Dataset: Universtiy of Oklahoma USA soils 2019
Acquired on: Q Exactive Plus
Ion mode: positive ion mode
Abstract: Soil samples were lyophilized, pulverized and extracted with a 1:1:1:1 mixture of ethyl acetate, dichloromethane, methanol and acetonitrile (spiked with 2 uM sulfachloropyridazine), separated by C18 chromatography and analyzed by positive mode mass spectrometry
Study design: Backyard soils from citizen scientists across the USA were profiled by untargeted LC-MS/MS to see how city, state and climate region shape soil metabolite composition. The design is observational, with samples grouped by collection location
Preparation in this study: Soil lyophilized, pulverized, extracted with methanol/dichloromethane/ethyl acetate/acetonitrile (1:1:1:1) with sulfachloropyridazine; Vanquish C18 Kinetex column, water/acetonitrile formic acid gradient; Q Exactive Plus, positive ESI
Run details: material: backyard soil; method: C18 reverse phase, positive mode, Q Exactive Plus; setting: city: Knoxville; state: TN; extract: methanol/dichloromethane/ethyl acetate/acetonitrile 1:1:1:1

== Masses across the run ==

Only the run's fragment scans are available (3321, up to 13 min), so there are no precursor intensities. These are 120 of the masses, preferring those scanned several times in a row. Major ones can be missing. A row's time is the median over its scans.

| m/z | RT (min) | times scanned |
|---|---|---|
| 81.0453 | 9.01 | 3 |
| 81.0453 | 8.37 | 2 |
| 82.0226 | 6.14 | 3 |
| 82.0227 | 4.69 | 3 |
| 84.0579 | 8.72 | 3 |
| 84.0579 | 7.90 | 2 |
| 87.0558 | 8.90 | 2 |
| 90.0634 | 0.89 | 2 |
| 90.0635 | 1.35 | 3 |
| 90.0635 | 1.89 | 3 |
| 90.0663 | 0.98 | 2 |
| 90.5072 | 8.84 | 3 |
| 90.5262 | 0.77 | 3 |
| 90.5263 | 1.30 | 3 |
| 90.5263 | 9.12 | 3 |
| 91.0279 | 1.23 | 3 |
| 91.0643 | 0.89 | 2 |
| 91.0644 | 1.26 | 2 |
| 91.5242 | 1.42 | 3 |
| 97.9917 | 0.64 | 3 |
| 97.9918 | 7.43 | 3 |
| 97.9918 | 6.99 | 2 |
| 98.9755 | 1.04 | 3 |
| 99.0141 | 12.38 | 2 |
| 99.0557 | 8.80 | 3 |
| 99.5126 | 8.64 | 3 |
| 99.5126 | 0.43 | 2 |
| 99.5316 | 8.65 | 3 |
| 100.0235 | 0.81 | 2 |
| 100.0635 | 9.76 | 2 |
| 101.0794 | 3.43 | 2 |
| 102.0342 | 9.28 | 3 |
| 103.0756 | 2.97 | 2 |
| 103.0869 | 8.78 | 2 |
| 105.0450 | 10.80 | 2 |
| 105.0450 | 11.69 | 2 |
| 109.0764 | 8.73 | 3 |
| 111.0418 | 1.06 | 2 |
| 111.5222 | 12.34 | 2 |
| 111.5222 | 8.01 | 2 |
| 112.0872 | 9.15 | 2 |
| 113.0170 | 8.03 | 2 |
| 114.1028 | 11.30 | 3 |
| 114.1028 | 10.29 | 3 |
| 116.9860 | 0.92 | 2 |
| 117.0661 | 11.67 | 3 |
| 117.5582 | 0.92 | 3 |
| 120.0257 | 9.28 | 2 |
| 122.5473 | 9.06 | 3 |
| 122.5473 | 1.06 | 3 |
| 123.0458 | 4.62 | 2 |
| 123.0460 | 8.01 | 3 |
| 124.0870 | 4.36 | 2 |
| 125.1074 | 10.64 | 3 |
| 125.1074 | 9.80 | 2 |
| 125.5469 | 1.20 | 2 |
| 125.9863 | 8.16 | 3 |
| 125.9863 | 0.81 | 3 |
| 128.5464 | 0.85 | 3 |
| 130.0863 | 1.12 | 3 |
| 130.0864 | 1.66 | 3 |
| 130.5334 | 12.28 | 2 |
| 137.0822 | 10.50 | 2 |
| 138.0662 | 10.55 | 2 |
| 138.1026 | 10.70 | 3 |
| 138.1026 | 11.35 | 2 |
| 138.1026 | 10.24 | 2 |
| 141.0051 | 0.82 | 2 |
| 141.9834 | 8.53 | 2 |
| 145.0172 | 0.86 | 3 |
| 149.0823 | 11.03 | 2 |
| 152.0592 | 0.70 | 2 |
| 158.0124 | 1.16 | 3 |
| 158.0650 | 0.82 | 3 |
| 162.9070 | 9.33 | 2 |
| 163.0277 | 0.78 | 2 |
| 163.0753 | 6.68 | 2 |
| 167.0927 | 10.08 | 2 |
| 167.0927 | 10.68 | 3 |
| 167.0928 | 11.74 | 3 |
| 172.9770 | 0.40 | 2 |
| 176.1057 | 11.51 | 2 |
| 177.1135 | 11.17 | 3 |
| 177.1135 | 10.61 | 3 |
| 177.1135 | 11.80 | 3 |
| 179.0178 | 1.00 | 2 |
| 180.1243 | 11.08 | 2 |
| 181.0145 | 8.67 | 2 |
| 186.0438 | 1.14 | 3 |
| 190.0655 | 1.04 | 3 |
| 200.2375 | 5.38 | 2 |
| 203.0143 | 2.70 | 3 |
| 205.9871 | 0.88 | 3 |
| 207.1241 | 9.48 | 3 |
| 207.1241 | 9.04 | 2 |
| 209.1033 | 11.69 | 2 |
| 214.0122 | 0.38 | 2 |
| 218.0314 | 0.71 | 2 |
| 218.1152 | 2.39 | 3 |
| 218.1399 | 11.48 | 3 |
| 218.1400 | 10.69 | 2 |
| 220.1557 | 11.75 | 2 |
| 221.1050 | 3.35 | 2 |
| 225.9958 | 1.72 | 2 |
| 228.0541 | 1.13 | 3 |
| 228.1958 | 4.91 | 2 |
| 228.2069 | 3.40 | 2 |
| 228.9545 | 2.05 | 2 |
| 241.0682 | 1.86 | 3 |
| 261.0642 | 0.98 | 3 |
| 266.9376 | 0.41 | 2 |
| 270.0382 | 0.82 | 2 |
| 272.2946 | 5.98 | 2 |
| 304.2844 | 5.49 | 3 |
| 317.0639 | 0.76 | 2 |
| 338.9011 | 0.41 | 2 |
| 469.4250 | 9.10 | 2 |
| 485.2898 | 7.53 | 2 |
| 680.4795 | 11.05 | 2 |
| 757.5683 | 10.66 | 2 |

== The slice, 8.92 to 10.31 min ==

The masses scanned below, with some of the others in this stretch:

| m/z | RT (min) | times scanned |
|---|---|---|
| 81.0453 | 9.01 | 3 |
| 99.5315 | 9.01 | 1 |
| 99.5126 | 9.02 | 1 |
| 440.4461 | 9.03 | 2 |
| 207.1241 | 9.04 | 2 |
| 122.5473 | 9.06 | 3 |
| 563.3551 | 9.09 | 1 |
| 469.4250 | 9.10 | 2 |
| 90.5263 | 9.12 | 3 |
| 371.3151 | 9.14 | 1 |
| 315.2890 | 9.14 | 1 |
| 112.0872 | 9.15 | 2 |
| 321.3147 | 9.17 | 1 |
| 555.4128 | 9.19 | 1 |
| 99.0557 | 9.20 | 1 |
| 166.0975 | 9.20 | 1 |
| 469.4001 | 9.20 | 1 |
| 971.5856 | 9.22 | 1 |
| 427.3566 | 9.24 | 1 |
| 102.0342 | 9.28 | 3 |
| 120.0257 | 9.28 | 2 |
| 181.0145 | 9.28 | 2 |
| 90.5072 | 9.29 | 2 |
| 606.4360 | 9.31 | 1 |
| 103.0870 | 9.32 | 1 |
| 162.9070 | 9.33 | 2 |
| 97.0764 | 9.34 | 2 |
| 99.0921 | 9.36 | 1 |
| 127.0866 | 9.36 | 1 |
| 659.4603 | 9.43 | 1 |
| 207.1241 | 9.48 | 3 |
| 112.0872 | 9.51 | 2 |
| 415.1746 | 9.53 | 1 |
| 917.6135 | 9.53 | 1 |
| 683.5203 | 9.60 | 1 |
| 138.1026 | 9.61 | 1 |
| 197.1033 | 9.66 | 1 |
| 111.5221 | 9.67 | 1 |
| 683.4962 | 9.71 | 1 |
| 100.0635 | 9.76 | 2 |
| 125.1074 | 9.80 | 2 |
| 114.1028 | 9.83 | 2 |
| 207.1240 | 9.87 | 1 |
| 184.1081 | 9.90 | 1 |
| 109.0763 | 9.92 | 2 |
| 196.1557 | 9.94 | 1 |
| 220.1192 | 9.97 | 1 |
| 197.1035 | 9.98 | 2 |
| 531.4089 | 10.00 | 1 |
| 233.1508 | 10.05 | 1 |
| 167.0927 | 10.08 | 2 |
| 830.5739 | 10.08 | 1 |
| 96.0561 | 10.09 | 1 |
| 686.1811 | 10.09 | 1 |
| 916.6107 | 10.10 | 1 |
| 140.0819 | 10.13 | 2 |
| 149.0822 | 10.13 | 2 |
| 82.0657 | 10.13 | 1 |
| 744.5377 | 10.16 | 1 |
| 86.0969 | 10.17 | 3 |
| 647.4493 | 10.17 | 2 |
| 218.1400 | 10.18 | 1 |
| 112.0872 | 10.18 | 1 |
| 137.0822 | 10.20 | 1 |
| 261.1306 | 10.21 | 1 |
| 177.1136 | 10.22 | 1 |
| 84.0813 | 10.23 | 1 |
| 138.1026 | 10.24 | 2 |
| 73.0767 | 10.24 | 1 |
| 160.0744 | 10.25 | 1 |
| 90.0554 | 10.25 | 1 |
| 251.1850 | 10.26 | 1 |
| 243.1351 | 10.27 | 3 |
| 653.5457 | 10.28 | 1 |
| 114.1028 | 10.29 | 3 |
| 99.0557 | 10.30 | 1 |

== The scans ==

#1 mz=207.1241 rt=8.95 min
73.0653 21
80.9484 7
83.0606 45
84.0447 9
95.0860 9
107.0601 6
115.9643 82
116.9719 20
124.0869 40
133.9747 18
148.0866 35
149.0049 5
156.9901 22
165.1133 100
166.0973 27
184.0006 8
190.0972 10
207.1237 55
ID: Ion formula C10H15N4O+; adduct and structure open.
Peak assignments:
- m/z 73.0653 C4H9O+ (loss of C6H6N4)
- m/z 83.0606 C4H7N2+ (loss of C6H8N2O)
- m/z 84.0447 C4H6NO+ (loss of C6H9N3)
- m/z 95.0860 C7H11+ (loss of C3H4N4O)
- m/z 107.0601 C6H7N2+ (loss of C4H8N2O)
- m/z 124.0869 C6H10N3+ (loss of C4H5NO)
- m/z 148.0866 C8H10N3+ (loss of C2H5NO)
- m/z 165.1133 C8H13N4+ (loss of C2H2O)
- m/z 166.0973 C8H12N3O+ (loss of C2H3N)
- m/z 190.0972 C10H12N3O+ (loss of NH3)
- m/z 207.1237 C10H15N4O+ precursor

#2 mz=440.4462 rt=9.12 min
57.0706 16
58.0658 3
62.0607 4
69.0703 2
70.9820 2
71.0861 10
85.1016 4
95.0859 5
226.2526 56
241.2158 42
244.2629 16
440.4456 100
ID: Likely formula C28H57NO2 ([M+H]+, ion C28H58NO2+).
Peak assignments:
- m/z 57.0706 C4H9+
- m/z 58.0658 C3H8N+
- m/z 62.0607 C2H8NO+
- m/z 71.0861 C5H11+
- m/z 85.1016 C6H13+
- m/z 95.0859 C7H11+
- m/z 226.2526 C15H32N+
- m/z 241.2158 C15H29O2+ (loss of C13H29N)
- m/z 244.2629 C15H34NO+ (loss of C13H24O)
- m/z 440.4456 C28H58NO2+ precursor

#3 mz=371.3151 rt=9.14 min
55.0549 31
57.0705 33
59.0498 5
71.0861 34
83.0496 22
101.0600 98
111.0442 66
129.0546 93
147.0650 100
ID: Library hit: Di(2-ethylhexyl) adipate; C22H42O4; [M+H]+; CCC(CCCC)COC(=O)CCCCC(=O)OCC(CC)CCCC.
Peak assignments:
- m/z 55.0549 C4H7+
- m/z 57.0705 C4H9+ (*CCCC)
- m/z 71.0861 C5H11+
- m/z 83.0496 C5H7O+
- m/z 101.0600 C5H9O2+
- m/z 111.0442 C6H7O2+
- m/z 129.0546 C6H9O3+
- m/z 147.0650 C6H11O4+

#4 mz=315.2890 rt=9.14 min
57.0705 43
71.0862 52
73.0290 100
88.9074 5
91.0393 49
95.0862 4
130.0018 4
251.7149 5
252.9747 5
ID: Likely formula C19H38O3 ([M+H]+, ion C19H39O3+).
Candidates for C19H38O3 [M+H]+, with the chance of each:
- hexadecyl 3-hydroxypropanoate, CCCCCCCCCCCCCCCCOC(=O)CCO, p=21%
- hexadecyl 2-hydroxypropanoate, CCCCCCCCCCCCCCCCOC(=O)C(C)O, p=6%
- other, p=73%
Peak assignments:
- m/z 57.0705 C4H9+
- m/z 71.0862 C5H11+
- m/z 73.0290 C3H5O2+
- m/z 91.0393 C3H7O3+
- m/z 95.0862 C7H11+

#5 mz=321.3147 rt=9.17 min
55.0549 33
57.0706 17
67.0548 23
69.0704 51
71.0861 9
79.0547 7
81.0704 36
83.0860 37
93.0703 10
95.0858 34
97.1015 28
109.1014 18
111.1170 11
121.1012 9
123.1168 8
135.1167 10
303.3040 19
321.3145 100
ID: Ion formula C22H41O+; adduct and structure open.
Peak assignments:
- m/z 55.0549 C4H7+
- m/z 57.0706 C4H9+
- m/z 67.0548 C5H7+
- m/z 69.0704 C5H9+
- m/z 71.0861 C5H11+
- m/z 79.0547 C6H7+
- m/z 81.0704 C6H9+
- m/z 83.0860 C6H11+
- m/z 93.0703 C7H9+
- m/z 95.0858 C7H11+
- m/z 97.1015 C7H13+
- m/z 109.1014 C8H13+
- m/z 111.1170 C8H15+
- m/z 121.1012 C9H13+
- m/z 123.1168 C9H15+ (loss of C13H26O)
- m/z 135.1167 C10H15+ (loss of C12H26O)
- m/z 303.3040 C22H39+ (loss of H2O)
- m/z 321.3145 C22H41O+ precursor

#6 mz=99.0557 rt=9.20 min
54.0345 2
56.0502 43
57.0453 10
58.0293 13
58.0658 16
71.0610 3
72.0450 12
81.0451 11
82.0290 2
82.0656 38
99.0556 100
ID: Ion formula C4H7N2O+; adduct and structure open.
Peak assignments:
- m/z 54.0345 C3H4N+ (loss of CH3NO)
- m/z 56.0502 C3H6N+ (loss of HNCO)
- m/z 57.0453 C2H5N2+ (loss of C2H2O)
- m/z 58.0293 C2H4NO+ (loss of C2H3N)
- m/z 71.0610 C3H7N2+ (loss of CO)
- m/z 72.0450 C3H6NO+ (loss of HCN)
- m/z 81.0451 C4H5N2+ (loss of H2O)
- m/z 99.0556 C4H7N2O+ precursor

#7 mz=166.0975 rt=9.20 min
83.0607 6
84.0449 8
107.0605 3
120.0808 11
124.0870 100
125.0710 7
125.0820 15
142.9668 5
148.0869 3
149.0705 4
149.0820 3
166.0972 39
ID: Likely formula C8H11N3O ([M+H]+, ion C8H12N3O+).
Candidates for C8H11N3O [M+H]+, with the chance of each:
- N-(2,5-dimethylpyrimidin-4-yl)acetamide, CC(=O)Nc1nc(C)ncc1C (in silico), p=9%
- CC(=O)Nc1cnc(C)nc1C (in silico), p=4%
- CC(=O)Nc1nc(C)cnc1C (in silico), p=4%
- other, p=83%
Peak assignments:
- m/z 83.0607 C4H7N2+ (loss of C4H5NO)
- m/z 84.0449 C4H6NO+ (loss of C4H6N2)
- m/z 124.0870 C6H10N3+ (loss of C2H2O)
- m/z 125.0710 C6H9N2O+ (loss of C2H3N)
- m/z 149.0705 C8H9N2O+ (loss of NH3)
- m/z 166.0972 C8H12N3O+ precursor

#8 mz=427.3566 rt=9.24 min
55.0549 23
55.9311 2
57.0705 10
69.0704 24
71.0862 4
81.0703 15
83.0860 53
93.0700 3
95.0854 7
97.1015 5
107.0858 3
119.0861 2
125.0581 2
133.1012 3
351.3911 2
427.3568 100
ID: Ion formula C29H47O2+; adduct and structure open.
Peak assignments:
- m/z 55.0549 C4H7+
- m/z 57.0705 C4H9+
- m/z 69.0704 C5H9+
- m/z 71.0862 C5H11+
- m/z 81.0703 C6H9+
- m/z 83.0860 C6H11+
- m/z 93.0700 C7H9+
- m/z 95.0854 C7H11+
- m/z 97.1015 C7H13+
- m/z 107.0858 C8H11+
- m/z 119.0861 C9H11+
- m/z 133.1012 C10H13+
- m/z 427.3568 C29H47O2+ precursor

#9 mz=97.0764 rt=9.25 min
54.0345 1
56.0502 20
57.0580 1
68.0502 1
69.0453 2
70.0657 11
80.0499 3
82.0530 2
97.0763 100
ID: Ion formula C5H9N2+; adduct and structure open.
Peak assignments:
- m/z 54.0345 C3H4N+ (loss of C2H5N)
- m/z 56.0502 C3H6N+ (loss of C2H3N)
- m/z 68.0502 C4H6N+ (loss of CH3N)
- m/z 69.0453 C3H5N2+ (loss of C2H4)
- m/z 70.0657 C4H8N+ (loss of HCN)
- m/z 80.0499 C5H6N+ (loss of NH3)
- m/z 97.0763 C5H9N2+ precursor

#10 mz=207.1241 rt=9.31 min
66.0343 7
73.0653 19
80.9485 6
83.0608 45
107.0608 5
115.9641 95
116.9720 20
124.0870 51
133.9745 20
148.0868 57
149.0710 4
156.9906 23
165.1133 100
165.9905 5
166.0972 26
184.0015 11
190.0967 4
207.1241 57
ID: Ion formula C10H15N4O+; adduct and structure open.
Peak assignments:
- m/z 66.0343 C4H4N+ (loss of C6H11N3O)
- m/z 73.0653 C4H9O+ (loss of C6H6N4)
- m/z 83.0608 C4H7N2+ (loss of C6H8N2O)
- m/z 107.0608 C6H7N2+ (loss of C4H8N2O)
- m/z 124.0870 C6H10N3+ (loss of C4H5NO)
- m/z 148.0868 C8H10N3+ (loss of C2H5NO)
- m/z 149.0710 C8H9N2O+ (loss of C2H6N2)
- m/z 165.1133 C8H13N4+ (loss of C2H2O)
- m/z 166.0972 C8H12N3O+ (loss of C2H3N)
- m/z 207.1241 C10H15N4O+ precursor

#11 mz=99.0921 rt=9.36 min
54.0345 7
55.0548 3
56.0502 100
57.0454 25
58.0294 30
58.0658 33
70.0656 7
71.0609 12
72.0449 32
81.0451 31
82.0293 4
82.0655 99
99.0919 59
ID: Ion formula C5H11N2+; adduct and structure open.
Peak assignments:
- m/z 54.0345 C3H4N+ (loss of C2H7N)
- m/z 56.0502 C3H6N+ (loss of C2H5N)
- m/z 57.0454 C2H5N2+ (loss of C3H6)
- m/z 58.0658 C3H8N+ (loss of C2H3N)
- m/z 70.0656 C4H8N+ (loss of CH3N)
- m/z 71.0609 C3H7N2+ (loss of C2H4)
- m/z 82.0655 C5H8N+ (loss of NH3)
- m/z 99.0919 C5H11N2+ precursor

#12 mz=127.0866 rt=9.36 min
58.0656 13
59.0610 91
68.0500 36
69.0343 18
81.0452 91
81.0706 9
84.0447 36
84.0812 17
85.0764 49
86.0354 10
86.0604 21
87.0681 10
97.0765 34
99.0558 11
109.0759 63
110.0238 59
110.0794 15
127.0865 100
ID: Ion formula C6H11N2O+; adduct and structure open.
Peak assignments:
- m/z 58.0656 C3H8N+ (loss of C3H3NO)
- m/z 59.0610 C2H7N2+ (loss of C4H4O)
- m/z 68.0500 C4H6N+ (loss of C2H5NO)
- m/z 69.0343 C4H5O+ (loss of C2H6N2)
- m/z 81.0452 C4H5N2+ (loss of C2H6O)
- m/z 84.0447 C4H6NO+ (loss of C2H5N)
- m/z 84.0812 C5H10N+ (loss of HNCO)
- m/z 85.0764 C4H9N2+ (loss of C2H2O)
- m/z 86.0604 C4H8NO+ (loss of C2H3N)
- m/z 97.0765 C5H9N2+ (loss of CH2O)
- m/z 99.0558 C4H7N2O+ (loss of C2H4)
- m/z 109.0759 C6H9N2+ (loss of H2O)
- m/z 127.0865 C6H11N2O+ precursor

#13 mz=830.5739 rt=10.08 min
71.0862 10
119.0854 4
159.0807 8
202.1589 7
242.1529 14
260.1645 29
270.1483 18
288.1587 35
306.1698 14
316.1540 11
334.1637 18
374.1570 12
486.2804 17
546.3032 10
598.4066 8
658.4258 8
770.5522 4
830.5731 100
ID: Losses from the precursor: C2H4O2 to 770.5522. Small ions: 119.0854 C9H11+, 71.0862 C5H11+.

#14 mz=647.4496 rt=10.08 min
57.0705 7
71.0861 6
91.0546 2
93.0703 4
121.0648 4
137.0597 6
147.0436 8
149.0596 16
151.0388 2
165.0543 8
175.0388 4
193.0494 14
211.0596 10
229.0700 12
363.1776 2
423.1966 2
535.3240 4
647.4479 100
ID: Best ion formula, uncertain: C36H64NaO8+. This ion alone may not settle the call.
Peak assignments:
- m/z 57.0705 C4H9+
- m/z 71.0861 C5H11+
- m/z 91.0546 C7H7+
- m/z 93.0703 C7H9+
- m/z 121.0648 C8H9O+
- m/z 137.0597 C8H9O2+
- m/z 147.0436 C9H7O2+
- m/z 149.0596 C9H9O2+
- m/z 151.0388 C8H7O3+
- m/z 165.0543 C9H9O3+
- m/z 175.0388 C10H7O3+
- m/z 193.0494 C10H9O4+
- m/z 211.0596 C10H11O5+
- m/z 363.1776 C18H28NaO6+
- m/z 535.3240 C28H48NaO8+ (loss of C8H16)
- m/z 647.4479 C36H64NaO8+ precursor

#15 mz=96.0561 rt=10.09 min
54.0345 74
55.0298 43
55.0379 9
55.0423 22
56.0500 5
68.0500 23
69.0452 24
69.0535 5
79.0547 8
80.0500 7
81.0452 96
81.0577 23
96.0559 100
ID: Best ion formula, uncertain: C4H6N3+.
Candidates for C4H5N3 [M+H]+, with the chance of each:
- 2-aminopyrimidine, Nc1ncccn1, p=14%
- other, p=86%
Peak assignments:
- m/z 54.0345 C3H4N+ (loss of CH2N2)
- m/z 55.0298 C2H3N2+ (loss of C2H3N)
- m/z 56.0500 C3H6N+ (loss of CN2)
- m/z 69.0452 C3H5N2+ (loss of HCN)
- m/z 96.0559 C4H6N3+ precursor

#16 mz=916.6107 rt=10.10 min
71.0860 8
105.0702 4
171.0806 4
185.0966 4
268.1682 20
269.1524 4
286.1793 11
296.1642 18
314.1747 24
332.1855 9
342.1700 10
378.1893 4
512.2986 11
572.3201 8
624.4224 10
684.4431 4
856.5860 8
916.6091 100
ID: Small ions: 105.0702 C8H9+, 71.0860 C5H11+.

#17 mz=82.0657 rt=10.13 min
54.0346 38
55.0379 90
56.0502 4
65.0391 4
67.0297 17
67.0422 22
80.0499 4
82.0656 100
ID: Likely formula C5H7N ([M+H]+, ion C5H8N+).

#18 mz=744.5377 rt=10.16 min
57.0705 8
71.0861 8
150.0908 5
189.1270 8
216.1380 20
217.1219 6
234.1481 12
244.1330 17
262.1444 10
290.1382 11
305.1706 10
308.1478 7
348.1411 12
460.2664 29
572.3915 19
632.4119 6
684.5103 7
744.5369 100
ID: Small ions: 71.0861 C5H11+, 57.0705 C4H9+.

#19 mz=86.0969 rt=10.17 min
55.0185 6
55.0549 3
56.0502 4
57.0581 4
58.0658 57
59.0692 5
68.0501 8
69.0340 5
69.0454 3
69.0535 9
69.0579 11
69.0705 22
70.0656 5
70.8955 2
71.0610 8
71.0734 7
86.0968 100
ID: Likely formula C5H11N ([M+H]+, ion C5H12N+).
Candidates for C5H11N [M+H]+, with the chance of each:
- pentan-3-imine, CCC(=N)CC, p=6%
- pentan-2-imine, CCCC(C)=N, p=4%
- other, p=90%
Peak assignments:
- m/z 55.0549 C4H7+ (loss of CH5N)
- m/z 56.0502 C3H6N+ (loss of C2H6)
- m/z 58.0658 C3H8N+ (loss of C2H4)
- m/z 69.0705 C5H9+ (loss of NH3)
- m/z 70.0656 C4H8N+ (loss of CH4)
- m/z 86.0968 C5H12N+ precursor

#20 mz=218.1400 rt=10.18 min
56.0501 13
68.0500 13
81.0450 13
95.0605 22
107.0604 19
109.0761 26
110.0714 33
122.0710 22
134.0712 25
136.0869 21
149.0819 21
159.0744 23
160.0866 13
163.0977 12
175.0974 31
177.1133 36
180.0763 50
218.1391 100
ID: Ion formula C11H16N5+; adduct and structure open. This scan alone may not settle the call.
Peak assignments:
- m/z 56.0501 C3H6N+ (loss of C8H10N4)
- m/z 68.0500 C4H6N+ (loss of C7H10N4)
- m/z 81.0450 C4H5N2+ (loss of C7H11N3)
- m/z 95.0605 C5H7N2+ (loss of C6H9N3)
- m/z 107.0604 C6H7N2+ (loss of C5H9N3)
- m/z 109.0761 C6H9N2+ (loss of C5H7N3)
- m/z 110.0714 C5H8N3+ (loss of C6H8N2)
- m/z 122.0710 C6H8N3+ (loss of C5H8N2)
- m/z 134.0712 C7H8N3+ (loss of C4H8N2)
- m/z 136.0869 C7H10N3+ (loss of C4H6N2)
- m/z 149.0819 C7H9N4+ (loss of C4H7N)
- m/z 160.0866 C9H10N3+ (loss of C2H6N2)
- m/z 163.0977 C8H11N4+ (loss of C3H5N)
- m/z 175.0974 C9H11N4+ (loss of C2H5N)
- m/z 218.1391 C11H16N5+ precursor

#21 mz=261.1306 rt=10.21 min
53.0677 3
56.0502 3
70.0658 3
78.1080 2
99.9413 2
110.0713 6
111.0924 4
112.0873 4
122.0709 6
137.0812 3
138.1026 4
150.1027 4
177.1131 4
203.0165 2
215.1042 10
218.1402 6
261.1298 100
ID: Small ions: 150.1027 C8H12N3+, 138.1026 C7H12N3+, 122.0709 C6H8N3+, 110.0713 C5H8N3+, 56.0502 C3H6N+. Commonly read as 110.0713 (histidine immonium), though other structures fit.

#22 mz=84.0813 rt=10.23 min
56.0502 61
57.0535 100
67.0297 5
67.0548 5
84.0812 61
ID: Likely formula C5H9N ([M+H]+, ion C5H10N+).

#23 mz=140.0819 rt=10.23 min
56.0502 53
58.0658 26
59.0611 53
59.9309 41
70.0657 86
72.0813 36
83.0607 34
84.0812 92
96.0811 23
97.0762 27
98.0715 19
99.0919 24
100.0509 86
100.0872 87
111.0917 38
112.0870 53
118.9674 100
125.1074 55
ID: Best ion formula, uncertain: C6H10N3O+.
Peak assignments:
- m/z 56.0502 C3H6N+ (loss of C3H4N2O)
- m/z 58.0658 C3H8N+ (loss of C3H2N2O)
- m/z 59.0611 C2H7N2+ (loss of C4H3NO)
- m/z 70.0657 C4H8N+ (loss of C2H2N2O)
- m/z 72.0813 C4H10N+ (loss of C2N2O)
- m/z 83.0607 C4H7N2+ (loss of C2H3NO)
- m/z 84.0812 C5H10N+ (loss of CN2O)
- m/z 97.0762 C5H9N2+ (loss of HNCO)
- m/z 98.0715 C4H8N3+ (loss of C2H2O)
- m/z 100.0509 C3H6N3O+ (loss of C3H4)
- m/z 112.0870 C5H10N3+ (loss of CO)

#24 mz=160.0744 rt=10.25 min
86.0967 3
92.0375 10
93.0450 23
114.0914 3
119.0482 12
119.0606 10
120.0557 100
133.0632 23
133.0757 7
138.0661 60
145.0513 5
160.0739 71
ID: Losses from the precursor: HCN to 133.0632. Small ions: 120.0557 C6H6N3+, 119.0606 C7H7N2+, 93.0450 C5H5N2+.

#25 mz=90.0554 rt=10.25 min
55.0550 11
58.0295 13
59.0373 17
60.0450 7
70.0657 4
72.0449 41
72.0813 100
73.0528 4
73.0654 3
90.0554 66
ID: Best ion formula, uncertain: C3H8NO2+.

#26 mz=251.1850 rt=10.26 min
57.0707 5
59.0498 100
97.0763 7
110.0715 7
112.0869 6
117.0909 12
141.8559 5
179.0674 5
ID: Tentatively Tetrapropylene glycol, CC(O)COC(C)COC(C)COC(C)CO (C12H26O5, [M+H]+).
Candidates for C12H26O5 [M+H]+, with the chance of each:
- Tetrapropylene glycol, CC(O)COC(C)COC(C)COC(C)CO, p=51%
- CC(O)COCC(C)OC(C)COCC(C)O, p=7%
- 1-[2-[2-(2-hydroxypropoxy)propoxy]propoxy]propan-2-ol, CC(O)COCC(C)OCC(C)OCC(C)O, p=6%
- 3-[3-[3-(3-hydroxypropoxy)propoxy]propoxy]propan-1-ol, OCCCOCCCOCCCOCCCO, p=4%
- other, p=32%
Peak assignments:
- m/z 57.0707 C4H9+ (loss of C8H18O5)
- m/z 59.0498 C3H7O+ (loss of C9H20O4)
- m/z 117.0909 C6H13O2+ (loss of C6H14O3)

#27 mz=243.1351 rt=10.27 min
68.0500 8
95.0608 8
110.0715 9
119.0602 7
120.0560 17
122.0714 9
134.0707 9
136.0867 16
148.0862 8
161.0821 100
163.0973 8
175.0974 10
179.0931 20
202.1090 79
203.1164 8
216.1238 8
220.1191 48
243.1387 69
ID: Small ions: 136.0867 C7H10N3+, 122.0714 C6H8N3+, 120.0560 C6H6N3+, 110.0715 C5H8N3+, 95.0608 C5H7N2+, 68.0500 C4H6N+.

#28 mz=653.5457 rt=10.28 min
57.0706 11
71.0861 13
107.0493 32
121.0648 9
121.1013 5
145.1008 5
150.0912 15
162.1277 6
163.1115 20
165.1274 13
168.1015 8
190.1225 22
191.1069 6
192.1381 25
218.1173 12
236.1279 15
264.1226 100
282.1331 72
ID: Small ions: 162.1277 C11H16N+, 145.1008 C11H13+, 121.0648 C8H9O+, 107.0493 C7H7O+, 71.0861 C5H11+, 57.0706 C4H9+. Formula candidates: C38H73N2O6+, score 0.40.

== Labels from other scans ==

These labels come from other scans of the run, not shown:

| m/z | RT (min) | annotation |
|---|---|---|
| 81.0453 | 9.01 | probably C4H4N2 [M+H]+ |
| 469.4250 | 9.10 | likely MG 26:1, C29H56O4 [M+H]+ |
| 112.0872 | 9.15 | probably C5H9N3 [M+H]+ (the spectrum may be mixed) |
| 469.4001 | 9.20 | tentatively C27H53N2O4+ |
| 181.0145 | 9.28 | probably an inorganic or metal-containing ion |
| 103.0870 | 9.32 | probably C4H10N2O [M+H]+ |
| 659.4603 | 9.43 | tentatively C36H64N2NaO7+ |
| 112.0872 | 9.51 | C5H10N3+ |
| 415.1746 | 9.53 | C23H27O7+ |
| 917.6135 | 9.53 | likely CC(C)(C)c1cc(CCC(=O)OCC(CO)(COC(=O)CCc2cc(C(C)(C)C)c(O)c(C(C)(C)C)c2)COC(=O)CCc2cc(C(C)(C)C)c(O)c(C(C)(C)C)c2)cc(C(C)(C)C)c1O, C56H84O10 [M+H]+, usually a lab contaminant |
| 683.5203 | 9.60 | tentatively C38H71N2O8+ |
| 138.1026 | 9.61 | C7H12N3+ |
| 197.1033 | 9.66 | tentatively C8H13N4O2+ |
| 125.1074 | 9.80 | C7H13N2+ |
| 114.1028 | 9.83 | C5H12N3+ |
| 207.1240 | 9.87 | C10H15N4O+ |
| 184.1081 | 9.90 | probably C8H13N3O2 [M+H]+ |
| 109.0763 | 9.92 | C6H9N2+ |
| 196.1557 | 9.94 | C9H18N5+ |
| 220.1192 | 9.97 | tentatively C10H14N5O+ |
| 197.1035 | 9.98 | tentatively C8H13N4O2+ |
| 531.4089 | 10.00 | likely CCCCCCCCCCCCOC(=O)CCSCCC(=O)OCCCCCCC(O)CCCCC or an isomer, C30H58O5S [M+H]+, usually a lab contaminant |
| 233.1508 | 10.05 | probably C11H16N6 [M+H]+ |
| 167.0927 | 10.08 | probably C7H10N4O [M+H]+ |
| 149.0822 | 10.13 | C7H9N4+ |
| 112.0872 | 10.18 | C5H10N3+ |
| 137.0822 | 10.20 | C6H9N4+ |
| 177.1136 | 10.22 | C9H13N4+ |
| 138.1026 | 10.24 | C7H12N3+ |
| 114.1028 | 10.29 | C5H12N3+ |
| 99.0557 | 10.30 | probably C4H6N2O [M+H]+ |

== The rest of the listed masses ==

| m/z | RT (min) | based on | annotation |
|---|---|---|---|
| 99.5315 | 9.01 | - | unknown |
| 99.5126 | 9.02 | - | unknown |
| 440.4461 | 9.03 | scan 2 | probably C28H57NO2 [M+H]+ |
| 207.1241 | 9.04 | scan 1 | C10H15N4O+ |
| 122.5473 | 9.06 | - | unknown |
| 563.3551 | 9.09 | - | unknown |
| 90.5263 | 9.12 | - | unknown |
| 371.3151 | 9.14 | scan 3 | putatively Di(2-ethylhexyl) adipate, C22H42O4 [M+H]+, usually a lab contaminant |
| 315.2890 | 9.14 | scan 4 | probably C19H38O3 [M+H]+ |
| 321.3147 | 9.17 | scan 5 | C22H41O+ |
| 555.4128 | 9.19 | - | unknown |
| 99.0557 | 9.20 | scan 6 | C4H7N2O+ |
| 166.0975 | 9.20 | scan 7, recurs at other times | probably C8H11N3O [M+H]+ (perhaps background, or a peak's tail) |
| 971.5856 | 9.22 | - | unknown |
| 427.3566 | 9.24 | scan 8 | C29H47O2+ |
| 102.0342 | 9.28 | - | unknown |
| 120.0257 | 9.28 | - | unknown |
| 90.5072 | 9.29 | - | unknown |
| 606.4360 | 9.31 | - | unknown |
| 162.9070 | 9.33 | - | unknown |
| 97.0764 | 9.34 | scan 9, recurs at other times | C5H9N2+ (perhaps background, or a peak's tail) |
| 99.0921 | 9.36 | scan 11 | C5H11N2+ |
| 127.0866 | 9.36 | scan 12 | C6H11N2O+ |
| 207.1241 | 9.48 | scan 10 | C10H15N4O+ |
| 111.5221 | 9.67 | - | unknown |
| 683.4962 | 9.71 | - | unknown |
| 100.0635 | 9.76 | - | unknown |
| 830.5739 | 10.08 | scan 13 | unknown |
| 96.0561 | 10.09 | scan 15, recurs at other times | tentatively C4H6N3+ (perhaps background, or a peak's tail) |
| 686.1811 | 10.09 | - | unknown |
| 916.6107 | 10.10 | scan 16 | unknown |
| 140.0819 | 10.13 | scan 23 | tentatively C6H10N3O+ |
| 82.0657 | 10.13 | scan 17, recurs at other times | probably C5H7N [M+H]+ (perhaps background, or a peak's tail) |
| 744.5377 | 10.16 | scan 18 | unknown |
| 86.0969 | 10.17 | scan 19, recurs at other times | probably C5H11N [M+H]+ (perhaps background, or a peak's tail) |
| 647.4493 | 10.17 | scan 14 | tentatively C36H64NaO8+ |
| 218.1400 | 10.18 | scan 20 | probably C11H16N5+ |
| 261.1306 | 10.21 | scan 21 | unknown |
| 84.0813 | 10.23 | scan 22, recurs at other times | probably C5H9N [M+H]+ (perhaps background, or a peak's tail) |
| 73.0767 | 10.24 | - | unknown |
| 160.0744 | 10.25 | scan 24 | unknown |
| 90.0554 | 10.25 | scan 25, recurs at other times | tentatively C3H8NO2+ (perhaps background, or a peak's tail) |
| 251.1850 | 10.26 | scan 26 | tentatively Tetrapropylene glycol, C12H26O5 [M+H]+, usually a lab contaminant |
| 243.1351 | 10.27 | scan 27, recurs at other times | unknown (perhaps background, or a peak's tail) |
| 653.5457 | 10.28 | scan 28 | unknown |